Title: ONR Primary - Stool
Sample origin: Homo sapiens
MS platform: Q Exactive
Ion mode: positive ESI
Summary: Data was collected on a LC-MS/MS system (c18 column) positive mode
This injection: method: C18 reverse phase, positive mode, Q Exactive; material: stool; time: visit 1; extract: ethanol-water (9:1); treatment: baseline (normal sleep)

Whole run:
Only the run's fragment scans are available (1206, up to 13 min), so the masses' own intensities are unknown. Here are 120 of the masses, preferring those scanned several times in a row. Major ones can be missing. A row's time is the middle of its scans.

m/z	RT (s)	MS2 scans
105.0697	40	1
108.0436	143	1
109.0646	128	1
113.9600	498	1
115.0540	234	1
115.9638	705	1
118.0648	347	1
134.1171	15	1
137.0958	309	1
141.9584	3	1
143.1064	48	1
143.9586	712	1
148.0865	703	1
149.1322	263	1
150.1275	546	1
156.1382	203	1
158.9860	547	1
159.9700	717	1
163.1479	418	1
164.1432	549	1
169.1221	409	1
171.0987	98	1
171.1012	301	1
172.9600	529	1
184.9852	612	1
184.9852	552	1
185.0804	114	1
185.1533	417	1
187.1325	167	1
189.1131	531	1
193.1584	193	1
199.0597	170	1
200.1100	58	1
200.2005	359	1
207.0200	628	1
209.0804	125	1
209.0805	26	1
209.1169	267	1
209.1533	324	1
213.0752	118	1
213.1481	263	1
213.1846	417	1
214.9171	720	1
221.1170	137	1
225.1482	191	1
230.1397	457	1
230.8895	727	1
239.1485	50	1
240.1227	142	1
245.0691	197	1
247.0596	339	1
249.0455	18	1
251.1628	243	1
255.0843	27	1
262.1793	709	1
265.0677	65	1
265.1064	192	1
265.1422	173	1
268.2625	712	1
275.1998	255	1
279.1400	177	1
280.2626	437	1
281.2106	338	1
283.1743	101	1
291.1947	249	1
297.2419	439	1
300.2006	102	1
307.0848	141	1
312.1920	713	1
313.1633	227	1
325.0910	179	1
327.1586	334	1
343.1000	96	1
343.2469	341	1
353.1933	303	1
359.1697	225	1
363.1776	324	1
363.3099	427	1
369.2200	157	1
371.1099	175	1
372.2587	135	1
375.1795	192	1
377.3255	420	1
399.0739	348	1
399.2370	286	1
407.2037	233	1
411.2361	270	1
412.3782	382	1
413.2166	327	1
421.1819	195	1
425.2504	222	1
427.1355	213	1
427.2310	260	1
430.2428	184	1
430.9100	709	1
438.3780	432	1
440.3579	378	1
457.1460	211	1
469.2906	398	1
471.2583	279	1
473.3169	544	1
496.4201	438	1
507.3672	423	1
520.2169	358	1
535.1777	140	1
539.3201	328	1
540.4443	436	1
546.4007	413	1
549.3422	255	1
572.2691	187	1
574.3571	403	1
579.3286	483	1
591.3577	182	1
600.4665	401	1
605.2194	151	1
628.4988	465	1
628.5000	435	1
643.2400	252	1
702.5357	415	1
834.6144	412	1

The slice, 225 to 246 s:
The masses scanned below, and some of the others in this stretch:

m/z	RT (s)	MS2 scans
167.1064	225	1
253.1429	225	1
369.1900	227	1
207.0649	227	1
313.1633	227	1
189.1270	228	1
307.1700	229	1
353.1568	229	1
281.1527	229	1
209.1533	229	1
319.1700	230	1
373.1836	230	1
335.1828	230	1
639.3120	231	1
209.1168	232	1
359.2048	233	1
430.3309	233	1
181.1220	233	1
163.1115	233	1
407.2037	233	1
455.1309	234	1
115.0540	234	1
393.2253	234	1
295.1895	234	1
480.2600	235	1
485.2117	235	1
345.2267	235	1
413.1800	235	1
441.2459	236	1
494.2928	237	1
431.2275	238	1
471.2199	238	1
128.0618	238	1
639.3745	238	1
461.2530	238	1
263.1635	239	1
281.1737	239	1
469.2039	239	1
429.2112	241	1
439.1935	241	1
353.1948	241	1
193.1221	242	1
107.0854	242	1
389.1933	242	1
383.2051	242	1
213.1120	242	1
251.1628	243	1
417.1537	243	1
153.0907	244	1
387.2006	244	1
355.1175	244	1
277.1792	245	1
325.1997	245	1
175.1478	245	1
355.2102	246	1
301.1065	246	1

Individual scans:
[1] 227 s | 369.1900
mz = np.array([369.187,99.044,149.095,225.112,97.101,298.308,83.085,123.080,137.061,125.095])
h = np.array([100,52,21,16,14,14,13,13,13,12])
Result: Ion formula probably C19H29O7+.
Fragment ions:
83.085: C6H11+
97.101: C7H13+
99.044: C5H7O2+
123.080: C8H11O+
125.095: C8H13O+
137.061: C8H9O2+
149.095: C10H13O+
225.112: C12H17O4+
369.187: C19H29O7+ (precursor)
Possible structures for C19H28O7 [M+H]+ (probability):
COC(=O)CC1CCC2OC(CC=O)C3OC4(CCCCC4)OC3C2O1: 0.07
CC(=CCO)C(=O)OC1C(=O)C(CO)=CC(OC(=O)C(C)C)C1C(C)C: 0.05
none of these: 0.88

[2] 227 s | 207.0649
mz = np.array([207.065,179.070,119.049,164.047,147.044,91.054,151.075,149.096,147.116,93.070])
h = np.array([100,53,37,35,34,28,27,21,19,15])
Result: Ion formula C11H11O4+; adduct and structure open.
Fragment ions:
91.054: C7H7+
93.070: C7H9+
119.049: C8H7O+ loss of C3H4O3
147.044: C9H7O2+ loss of C2H4O2
151.075: C9H11O2+ loss of C2O2
164.047: C9H8O3+•
179.070: C10H11O3+ loss of CO
207.065: C11H11O4+ (precursor)

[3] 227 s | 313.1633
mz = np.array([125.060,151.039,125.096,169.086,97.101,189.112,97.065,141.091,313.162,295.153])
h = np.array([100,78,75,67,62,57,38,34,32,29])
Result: Ion formula C16H25O6+; adduct and structure open.
Fragment ions:
97.065: C6H9O+
97.101: C7H13+
125.060: C7H9O2+
125.096: C8H13O+
141.091: C8H13O2+
151.039: C8H7O3+
169.086: C9H13O3+
189.112: C9H17O4+
295.153: C16H23O5+ loss of H2O
313.162: C16H25O6+ (precursor)

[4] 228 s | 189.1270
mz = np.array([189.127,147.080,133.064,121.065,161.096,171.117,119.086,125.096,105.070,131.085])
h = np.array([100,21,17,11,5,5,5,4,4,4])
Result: Ion formula C13H17O+; adduct and structure open.
Fragment ions:
105.070: C8H9+ loss of C5H8O
119.086: C9H11+ loss of C4H6O
121.065: C8H9O+ loss of C5H8
125.096: C8H13O+ loss of C5H4
131.085: C10H11+ loss of C3H6O
133.064: C9H9O+ loss of C4H8
147.080: C10H11O+ loss of C3H6
161.096: C11H13O+ loss of C2H4
171.117: C13H15+ loss of H2O
189.127: C13H17O+ (precursor)

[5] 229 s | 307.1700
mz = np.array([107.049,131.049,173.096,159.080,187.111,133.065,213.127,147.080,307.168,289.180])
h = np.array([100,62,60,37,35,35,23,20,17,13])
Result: Low-mass fragments fit 107.049 C7H7O+. No formula scored well. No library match.

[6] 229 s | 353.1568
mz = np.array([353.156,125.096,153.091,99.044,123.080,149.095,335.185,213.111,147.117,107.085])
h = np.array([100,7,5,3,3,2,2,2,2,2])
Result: Low-mass fragments fit 153.091 C9H13O2+, 147.117 C11H15+, 125.096 C8H13O+, 123.080 C8H11O+, 107.085 C8H11+, 99.044 C5H7O2+. No formula scored well. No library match.

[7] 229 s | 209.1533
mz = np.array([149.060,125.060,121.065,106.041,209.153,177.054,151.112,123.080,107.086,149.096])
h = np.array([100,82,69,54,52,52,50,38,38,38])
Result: Ion C13H21O2+, likely [M+H]+ of C13H20O2; structure open.
Fragment ions:
106.041: C7H6O+•
107.086: C8H11+
121.065: C8H9O+ loss of C5H12O
123.080: C8H11O+ loss of C5H10O
125.060: C7H9O2+ loss of C6H12
149.096: C10H13O+ loss of C3H8O
151.112: C10H15O+ loss of C3H6O
209.153: C13H21O2+ (precursor)

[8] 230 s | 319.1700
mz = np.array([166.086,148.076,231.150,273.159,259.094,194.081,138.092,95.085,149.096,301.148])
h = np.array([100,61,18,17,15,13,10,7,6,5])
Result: Low-mass fragments fit 149.096 C10H13O+, 95.085 C7H11+. No formula scored well. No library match.

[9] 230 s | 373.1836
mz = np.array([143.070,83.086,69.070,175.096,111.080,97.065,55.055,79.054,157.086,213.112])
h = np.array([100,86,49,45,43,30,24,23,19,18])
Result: Low-mass fragments fit 157.086 C8H13O3+, 143.070 C7H11O3+, 111.080 C7H11O+, 97.065 C6H9O+, 83.086 C6H11+, 79.054 C6H7+, 69.070 C5H9+. No formula scored well. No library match.

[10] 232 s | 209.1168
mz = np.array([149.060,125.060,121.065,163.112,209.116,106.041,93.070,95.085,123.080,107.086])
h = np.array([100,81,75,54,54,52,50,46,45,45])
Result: Ion formula C12H17O3+; adduct and structure open.
Fragment ions:
93.070: C7H9+
95.085: C7H11+
106.041: C7H6O+•
107.086: C8H11+
121.065: C8H9O+ loss of C4H8O2
123.080: C8H11O+ loss of C4H6O2
125.060: C7H9O2+ loss of C5H8O
149.060: C9H9O2+ loss of C3H8O
163.112: C11H15O+ loss of CH2O2
209.116: C12H17O3+ (precursor)

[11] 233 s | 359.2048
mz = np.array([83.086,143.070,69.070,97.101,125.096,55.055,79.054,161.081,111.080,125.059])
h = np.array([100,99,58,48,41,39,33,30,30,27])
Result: Ion C18H31O7+, likely [M+H]+ of C18H30O7; structure open.
Fragment ions:
55.055: C4H7+
69.070: C5H9+
79.054: C6H7+
83.086: C6H11+
97.101: C7H13+
111.080: C7H11O+
125.059: C7H9O2+
125.096: C8H13O+
143.070: C7H11O3+
161.081: C7H13O4+
Possible structures for C18H30O7 [M+H]+ (probability):
9-[(8-carboxyoctanoyl)oxy]-9-oxononanoic acid, O=C(O)CCCCCCCC(=O)OC(=O)CCCCCCCC(=O)O: 0.13
none of these: 0.87

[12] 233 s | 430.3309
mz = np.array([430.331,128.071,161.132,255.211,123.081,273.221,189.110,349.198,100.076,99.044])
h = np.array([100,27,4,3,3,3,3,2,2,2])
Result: Ion C27H44NO3+, likely [M+H]+ of C27H43NO3; structure open. Class: Steroids and steroid derivatives.
Fragment ions:
99.044: C5H7O2+
100.076: C5H10NO+
123.081: C8H11O+
128.071: C6H10NO2+
161.132: C12H17+
255.211: C19H27+
273.221: C19H29O+
430.331: C27H44NO3+ (precursor)
Possible structures for C27H43NO3 [M+H]+ (probability):
CC1CNC2C(C)C3CCC4C5CCC6CC(O)CCC6(C)C5CC4(C)C3OC23OC13: 0.06
CC1C2NCC(CO)C=C2OC2CC3C4CCC5CC(O)CCC5(C)C4CCC3(C)C21 (in silico): 0.05
CC(C1=NCC(CO)CC1=O)C1CCC2C3CCC4CC(O)CCC4(C)C3CCC12C (in silico): 0.03
CC(C1CCC(C(=O)O)CN1)C1CCC2C3CC=C4CC(O)CCC4(C)C3CCC12C (in silico): 0.03
none of these: 0.83

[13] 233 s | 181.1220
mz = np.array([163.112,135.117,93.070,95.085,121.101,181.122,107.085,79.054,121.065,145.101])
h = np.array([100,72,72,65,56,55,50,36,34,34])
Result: [M+H]+ of C11H16O2, probably Dihydroactinidiolide, CC1(C)CCCC2(C)OC(=O)C=C12. Class: Benzofurans.
Fragment ions:
79.054: C6H7+
93.070: C7H9+ loss of C4H8O2
95.085: C7H11+ loss of C4H6O2
107.085: C8H11+ loss of C3H6O2
121.065: C8H9O+ loss of C3H8O
121.101: C9H13+ loss of C2H4O2
135.117: C10H15+ loss of CH2O2
145.101: C11H13+ loss of 2 H2O
163.112: C11H15O+ loss of H2O
181.122: C11H17O2+ (precursor)
Possible structures for C11H16O2 [M+H]+ (probability):
Dihydroactinidiolide, CC1(C)CCCC2(C)OC(=O)C=C12: 0.80
none of these: 0.20

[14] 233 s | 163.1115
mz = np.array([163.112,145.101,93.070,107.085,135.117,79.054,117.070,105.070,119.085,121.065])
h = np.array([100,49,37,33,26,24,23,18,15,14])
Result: Appears at about the same time as scan 13, and together they fit one molecule, C11H16O2, as [M+H]+ there and [M+H-H2O]+ here. The ion is then C11H15O+.
Fragment ions:
79.054: C6H7+ loss of C5H8O
93.070: C7H9+ loss of C4H6O
105.070: C8H9+ loss of C3H6O
107.085: C8H11+ loss of C3H4O
117.070: C9H9+ loss of C2H6O
119.085: C9H11+ loss of C2H4O
121.065: C8H9O+ loss of C3H6
135.117: C10H15+ loss of CO
145.101: C11H13+ loss of H2O
163.112: C11H15O+ (precursor)

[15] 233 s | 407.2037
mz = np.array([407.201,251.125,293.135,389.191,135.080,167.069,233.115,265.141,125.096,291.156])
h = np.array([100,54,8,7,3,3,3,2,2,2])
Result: Low-mass fragments fit 135.080 C9H11O+. Ranked ion formulas (unconfirmed): C20H32NaO7+ 0.39. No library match.

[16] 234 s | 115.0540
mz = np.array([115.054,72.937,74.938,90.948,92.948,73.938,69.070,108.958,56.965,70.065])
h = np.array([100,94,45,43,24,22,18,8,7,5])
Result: Ion formula C9H7+; adduct and structure open. Another ion of the same compound would help confirm this. Much of the strong signal is not assigned to this ion.

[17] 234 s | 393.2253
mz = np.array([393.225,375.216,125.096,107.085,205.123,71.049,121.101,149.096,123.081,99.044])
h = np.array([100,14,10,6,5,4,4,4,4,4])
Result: Precursor loses H2O to 375.216. Ranked ion formulas (unconfirmed): C22H33O6+ 0.90. If C22H33O6+: assigned ions: 375.216 C22H31O5+, 205.123 C13H17O2+, 149.096 C10H13O+, 125.096 C8H13O+, 123.081 C8H11O+, 121.101 C9H13+, 107.085 C8H11+, 99.044 C5H7O2+, 71.049 C4H7O+. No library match.

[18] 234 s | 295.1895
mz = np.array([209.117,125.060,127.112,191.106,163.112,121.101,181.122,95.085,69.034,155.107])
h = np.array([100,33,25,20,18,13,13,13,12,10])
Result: Ion formula C17H27O4+; adduct and structure open.
Fragment ions:
69.034: C4H5O+
95.085: C7H11+
121.101: C9H13+
125.060: C7H9O2+
127.112: C8H15O+
155.107: C9H15O2+
163.112: C11H15O+
181.122: C11H17O2+
191.106: C12H15O2+
209.117: C12H17O3+ loss of C5H10O

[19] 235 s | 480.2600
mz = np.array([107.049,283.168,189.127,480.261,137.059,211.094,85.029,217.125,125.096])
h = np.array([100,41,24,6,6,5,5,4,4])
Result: Tentatively OCC1OC(OC(CCCCc2ccc(O)cc2)CCc2ccc(O)cc2)C(O)C(O)C1O or a related isomer (C25H34O8, [M+NH4]+). Class: Diarylheptanoids.
Fragment ions:
85.029: C4H5O2+
107.049: C7H7O+
125.096: C8H13O+
137.059: C8H9O2+
189.127: C13H17O+
480.261: C25H38NO8+ (precursor)

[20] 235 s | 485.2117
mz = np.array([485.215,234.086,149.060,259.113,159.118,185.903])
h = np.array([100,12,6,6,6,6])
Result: Tentatively OCC1OC(OC(CCCCc2ccc(O)cc2)CCc2ccc(O)cc2)C(O)C(O)C1O or a related isomer (C25H34O8, [M+Na]+). Another ion of the same compound would help confirm this.
Fragment ions:
149.060: C9H9O2+
234.086: C11H15NaO4+•
485.215: C25H34NaO8+ (precursor)

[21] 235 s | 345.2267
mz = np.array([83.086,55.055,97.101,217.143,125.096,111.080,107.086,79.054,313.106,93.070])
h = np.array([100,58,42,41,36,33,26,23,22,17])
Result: Ion formula probably C18H33O6+.
Fragment ions:
55.055: C4H7+
79.054: C6H7+
83.086: C6H11+
93.070: C7H9+
97.101: C7H13+
107.086: C8H11+
111.080: C7H11O+
125.096: C8H13O+
217.143: C11H21O4+

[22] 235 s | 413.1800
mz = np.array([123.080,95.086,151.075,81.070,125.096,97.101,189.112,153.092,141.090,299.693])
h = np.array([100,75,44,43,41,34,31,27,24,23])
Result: Ranked ion formulas (unconfirmed): C20H29O9+ 0.77. Top candidate: [M+H]+ of C20H28O9. If C20H29O9+: fragments: 189.112 C9H17O4+, 151.075 C9H11O2+, 141.090 C8H13O2+, 125.096 C8H13O+, 123.080 C8H11O+, 97.101 C7H13+, 95.086 C7H11+, 81.070 C6H9+. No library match.

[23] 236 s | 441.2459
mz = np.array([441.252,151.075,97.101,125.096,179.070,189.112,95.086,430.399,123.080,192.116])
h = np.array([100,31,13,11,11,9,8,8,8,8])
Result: Low-mass fragments fit 151.075 C9H11O2+, 125.096 C8H13O+, 123.080 C8H11O+, 97.101 C7H13+, 95.086 C7H11+. Ranked ion formulas (unconfirmed): C23H37O8+ 0.10. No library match.

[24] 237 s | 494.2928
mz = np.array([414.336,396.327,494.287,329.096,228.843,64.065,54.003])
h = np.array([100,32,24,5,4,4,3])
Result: Ion formula probably C27H44NO5S+.
Fragment ions:
396.327: C27H42NO+ loss of H2O4S
414.336: C27H44NO2+ loss of SO3
494.287: C27H44NO5S+ (precursor)

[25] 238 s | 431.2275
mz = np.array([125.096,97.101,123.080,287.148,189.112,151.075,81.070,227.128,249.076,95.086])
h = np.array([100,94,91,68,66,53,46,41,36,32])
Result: Ion formula probably C21H35O9+.
Fragment ions:
81.070: C6H9+
95.086: C7H11+
97.101: C7H13+
123.080: C8H11O+
125.096: C8H13O+
151.075: C9H11O2+
189.112: C9H17O4+
227.128: C12H19O4+
287.148: C14H23O6+

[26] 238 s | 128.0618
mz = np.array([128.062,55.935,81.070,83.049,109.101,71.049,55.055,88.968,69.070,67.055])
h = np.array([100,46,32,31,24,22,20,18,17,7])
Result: Low-mass fragments fit 67.055 C5H7+. No formula scored well. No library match.

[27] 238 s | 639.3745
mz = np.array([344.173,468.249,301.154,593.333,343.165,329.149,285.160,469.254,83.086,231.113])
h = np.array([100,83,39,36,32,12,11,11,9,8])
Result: Ion formula probably C35H51N4O7+. Class: Tetrapyrroles and derivatives.
Fragment ions:
83.086: C6H11+
231.113: C13H15N2O2+
285.160: C17H21N2O2+
301.154: C17H21N2O3+
329.149: C18H21N2O4+
343.165: C19H23N2O4+
344.173: C19H24N2O4+•
468.249: C26H34N3O5+
593.333: C33H45N4O6+ loss of C2H6O

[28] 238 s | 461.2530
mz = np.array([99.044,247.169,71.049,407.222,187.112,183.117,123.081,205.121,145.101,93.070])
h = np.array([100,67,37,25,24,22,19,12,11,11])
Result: Ion C26H37O7+, likely [M+H]+ of C26H36O7; structure open.
Fragment ions:
71.049: C4H7O+
93.070: C7H9+
99.044: C5H7O2+
123.081: C8H11O+
145.101: C11H13+
183.117: C14H15+
187.112: C13H15O+
205.121: C13H17O2+
247.169: C16H23O2+
407.222: C26H31O4+ loss of 3 H2O

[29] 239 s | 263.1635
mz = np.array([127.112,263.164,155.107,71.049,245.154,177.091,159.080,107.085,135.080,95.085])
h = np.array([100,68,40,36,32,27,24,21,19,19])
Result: Ion formula C16H23O3+; adduct and structure open.
Fragment ions:
71.049: C4H7O+
95.085: C7H11+
107.085: C8H11+
127.112: C8H15O+
135.080: C9H11O+
155.107: C9H15O2+
159.080: C11H11O+
177.091: C11H13O2+ loss of C5H10O
245.154: C16H21O2+ loss of H2O
263.164: C16H23O3+ (precursor)

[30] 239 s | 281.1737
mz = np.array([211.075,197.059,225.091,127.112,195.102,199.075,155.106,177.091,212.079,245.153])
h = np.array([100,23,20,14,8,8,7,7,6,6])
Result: Ion formula C16H25O4+; adduct and structure open. This scan alone may not settle the call. Much of the strong signal is not assigned to this ion.

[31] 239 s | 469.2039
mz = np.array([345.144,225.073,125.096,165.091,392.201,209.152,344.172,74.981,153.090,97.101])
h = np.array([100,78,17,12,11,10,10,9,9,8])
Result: Ion formula probably C21H34NaO10+. This scan alone may not settle the call.

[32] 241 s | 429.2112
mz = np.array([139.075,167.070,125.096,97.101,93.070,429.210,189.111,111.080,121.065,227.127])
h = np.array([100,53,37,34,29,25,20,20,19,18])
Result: Ion formula C21H33O9+; adduct and structure open.
Fragment ions:
93.070: C7H9+
97.101: C7H13+
111.080: C7H11O+
121.065: C8H9O+
125.096: C8H13O+
139.075: C8H11O2+
167.070: C9H11O3+
189.111: C9H17O4+
227.127: C12H19O4+
429.210: C21H33O9+ (precursor)

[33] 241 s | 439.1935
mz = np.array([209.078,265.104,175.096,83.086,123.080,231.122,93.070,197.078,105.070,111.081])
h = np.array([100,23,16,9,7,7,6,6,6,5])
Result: Low-mass fragments fit 123.080 C8H11O+, 111.081 C7H11O+, 105.070 C8H9+, 93.070 C7H9+, 83.086 C6H11+. Ranked ion formulas (unconfirmed): C20H32NaO9+ 0.28. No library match.

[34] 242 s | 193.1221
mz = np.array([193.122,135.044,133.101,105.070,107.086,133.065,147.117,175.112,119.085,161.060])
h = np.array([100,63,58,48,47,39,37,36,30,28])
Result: Ion formula C12H17O2+; adduct and structure open.
Fragment ions:
105.070: C8H9+ loss of C4H8O2
107.086: C8H11+ loss of C4H6O2
119.085: C9H11+ loss of C3H6O2
133.065: C9H9O+ loss of C3H8O
133.101: C10H13+ loss of C2H4O2
135.044: C8H7O2+ loss of C4H10
147.117: C11H15+ loss of CH2O2
175.112: C12H15O+ loss of H2O
193.122: C12H17O2+ (precursor)

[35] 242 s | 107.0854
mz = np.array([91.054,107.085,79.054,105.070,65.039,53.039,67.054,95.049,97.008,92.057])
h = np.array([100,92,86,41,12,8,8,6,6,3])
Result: Ion formula C8H11+; adduct and structure open.
Fragment ions:
53.039: C4H5+ loss of C4H6
65.039: C5H5+ loss of C3H6
67.054: C5H7+ loss of C3H4
79.054: C6H7+ loss of C2H4
91.054: C7H7+ loss of CH4
107.085: C8H11+ (precursor)

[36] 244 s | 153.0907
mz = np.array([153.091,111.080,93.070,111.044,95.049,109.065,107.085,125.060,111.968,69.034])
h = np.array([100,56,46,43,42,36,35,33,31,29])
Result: Ion formula C9H13O2+; adduct and structure open.
Fragment ions:
69.034: C4H5O+ loss of C5H8O
93.070: C7H9+ loss of C2H4O2
95.049: C6H7O+ loss of C3H6O
107.085: C8H11+ loss of CH2O2
109.065: C7H9O+ loss of C2H4O
111.044: C6H7O2+ loss of C3H6
111.080: C7H11O+ loss of C2H2O
125.060: C7H9O2+ loss of C2H4
153.091: C9H13O2+ (precursor)

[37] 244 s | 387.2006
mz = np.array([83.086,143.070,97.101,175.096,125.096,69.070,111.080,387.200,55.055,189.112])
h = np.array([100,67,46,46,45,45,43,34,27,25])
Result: Ion formula C19H31O8+; adduct and structure open.
Fragment ions:
55.055: C4H7+
69.070: C5H9+
83.086: C6H11+
97.101: C7H13+
111.080: C7H11O+
125.096: C8H13O+
143.070: C7H11O3+
175.096: C8H15O4+
189.112: C9H17O4+
387.200: C19H31O8+ (precursor)

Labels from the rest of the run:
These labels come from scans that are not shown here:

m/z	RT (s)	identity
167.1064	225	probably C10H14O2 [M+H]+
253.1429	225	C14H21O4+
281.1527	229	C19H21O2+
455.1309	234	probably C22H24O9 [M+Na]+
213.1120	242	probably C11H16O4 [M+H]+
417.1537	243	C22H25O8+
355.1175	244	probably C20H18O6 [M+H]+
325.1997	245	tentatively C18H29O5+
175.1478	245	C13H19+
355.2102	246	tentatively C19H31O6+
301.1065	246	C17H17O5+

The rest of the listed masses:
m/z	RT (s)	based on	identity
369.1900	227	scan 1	tentatively C19H29O7+
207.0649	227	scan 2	C11H11O4+
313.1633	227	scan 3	C16H25O6+
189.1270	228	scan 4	C13H17O+
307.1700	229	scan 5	unknown
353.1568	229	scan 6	unknown
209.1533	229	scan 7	probably C13H20O2 [M+H]+
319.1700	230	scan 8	unknown
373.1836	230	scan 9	unknown
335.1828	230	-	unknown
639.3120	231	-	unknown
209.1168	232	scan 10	C12H17O3+
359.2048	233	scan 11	probably C18H30O7 [M+H]+
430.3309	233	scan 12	probably C27H43NO3 [M+H]+
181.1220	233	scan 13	likely Dihydroactinidiolide, C11H16O2 [M+H]+
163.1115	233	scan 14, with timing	probably [M+H-H2O]+ of the molecule that gives 181.1220 (likely Dihydroactinidiolide)
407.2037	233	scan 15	unknown
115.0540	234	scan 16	probably C9H7+ (the spectrum may be mixed)
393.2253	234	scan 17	unknown
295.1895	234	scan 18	C17H27O4+
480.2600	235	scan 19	tentatively OCC1OC(OC(CCCCc2ccc(O)cc2)CCc2ccc(O)cc2)C(O)C(O)C1O or an isomer, C25H34O8 [M+NH4]+
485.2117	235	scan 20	tentatively OCC1OC(OC(CCCCc2ccc(O)cc2)CCc2ccc(O)cc2)C(O)C(O)C1O or an isomer, C25H34O8 [M+Na]+
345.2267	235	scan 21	tentatively C18H33O6+
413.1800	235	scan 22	unknown
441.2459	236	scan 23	unknown
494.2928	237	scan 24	tentatively C27H44NO5S+
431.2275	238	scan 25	tentatively C21H35O9+
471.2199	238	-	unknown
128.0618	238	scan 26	unknown
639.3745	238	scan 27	tentatively C35H51N4O7+
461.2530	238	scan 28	probably C26H36O7 [M+H]+
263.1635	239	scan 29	C16H23O3+
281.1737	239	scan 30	probably C16H25O4+ (the spectrum may be mixed)
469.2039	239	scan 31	tentatively C21H34NaO10+
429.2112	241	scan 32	C21H33O9+
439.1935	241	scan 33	unknown
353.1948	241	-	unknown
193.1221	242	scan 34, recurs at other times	C12H17O2+ (perhaps background, or a peak's tail)
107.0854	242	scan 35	C8H11+
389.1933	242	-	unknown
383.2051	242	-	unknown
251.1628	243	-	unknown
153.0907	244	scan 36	C9H13O2+
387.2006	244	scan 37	C19H31O8+
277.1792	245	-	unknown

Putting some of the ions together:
- At 233 s, 2 masses probably come from one molecule, likely Dihydroactinidiolide (C11H16O2): 181.1220 [M+H]+ and 163.1115 [M+H-H2O]+.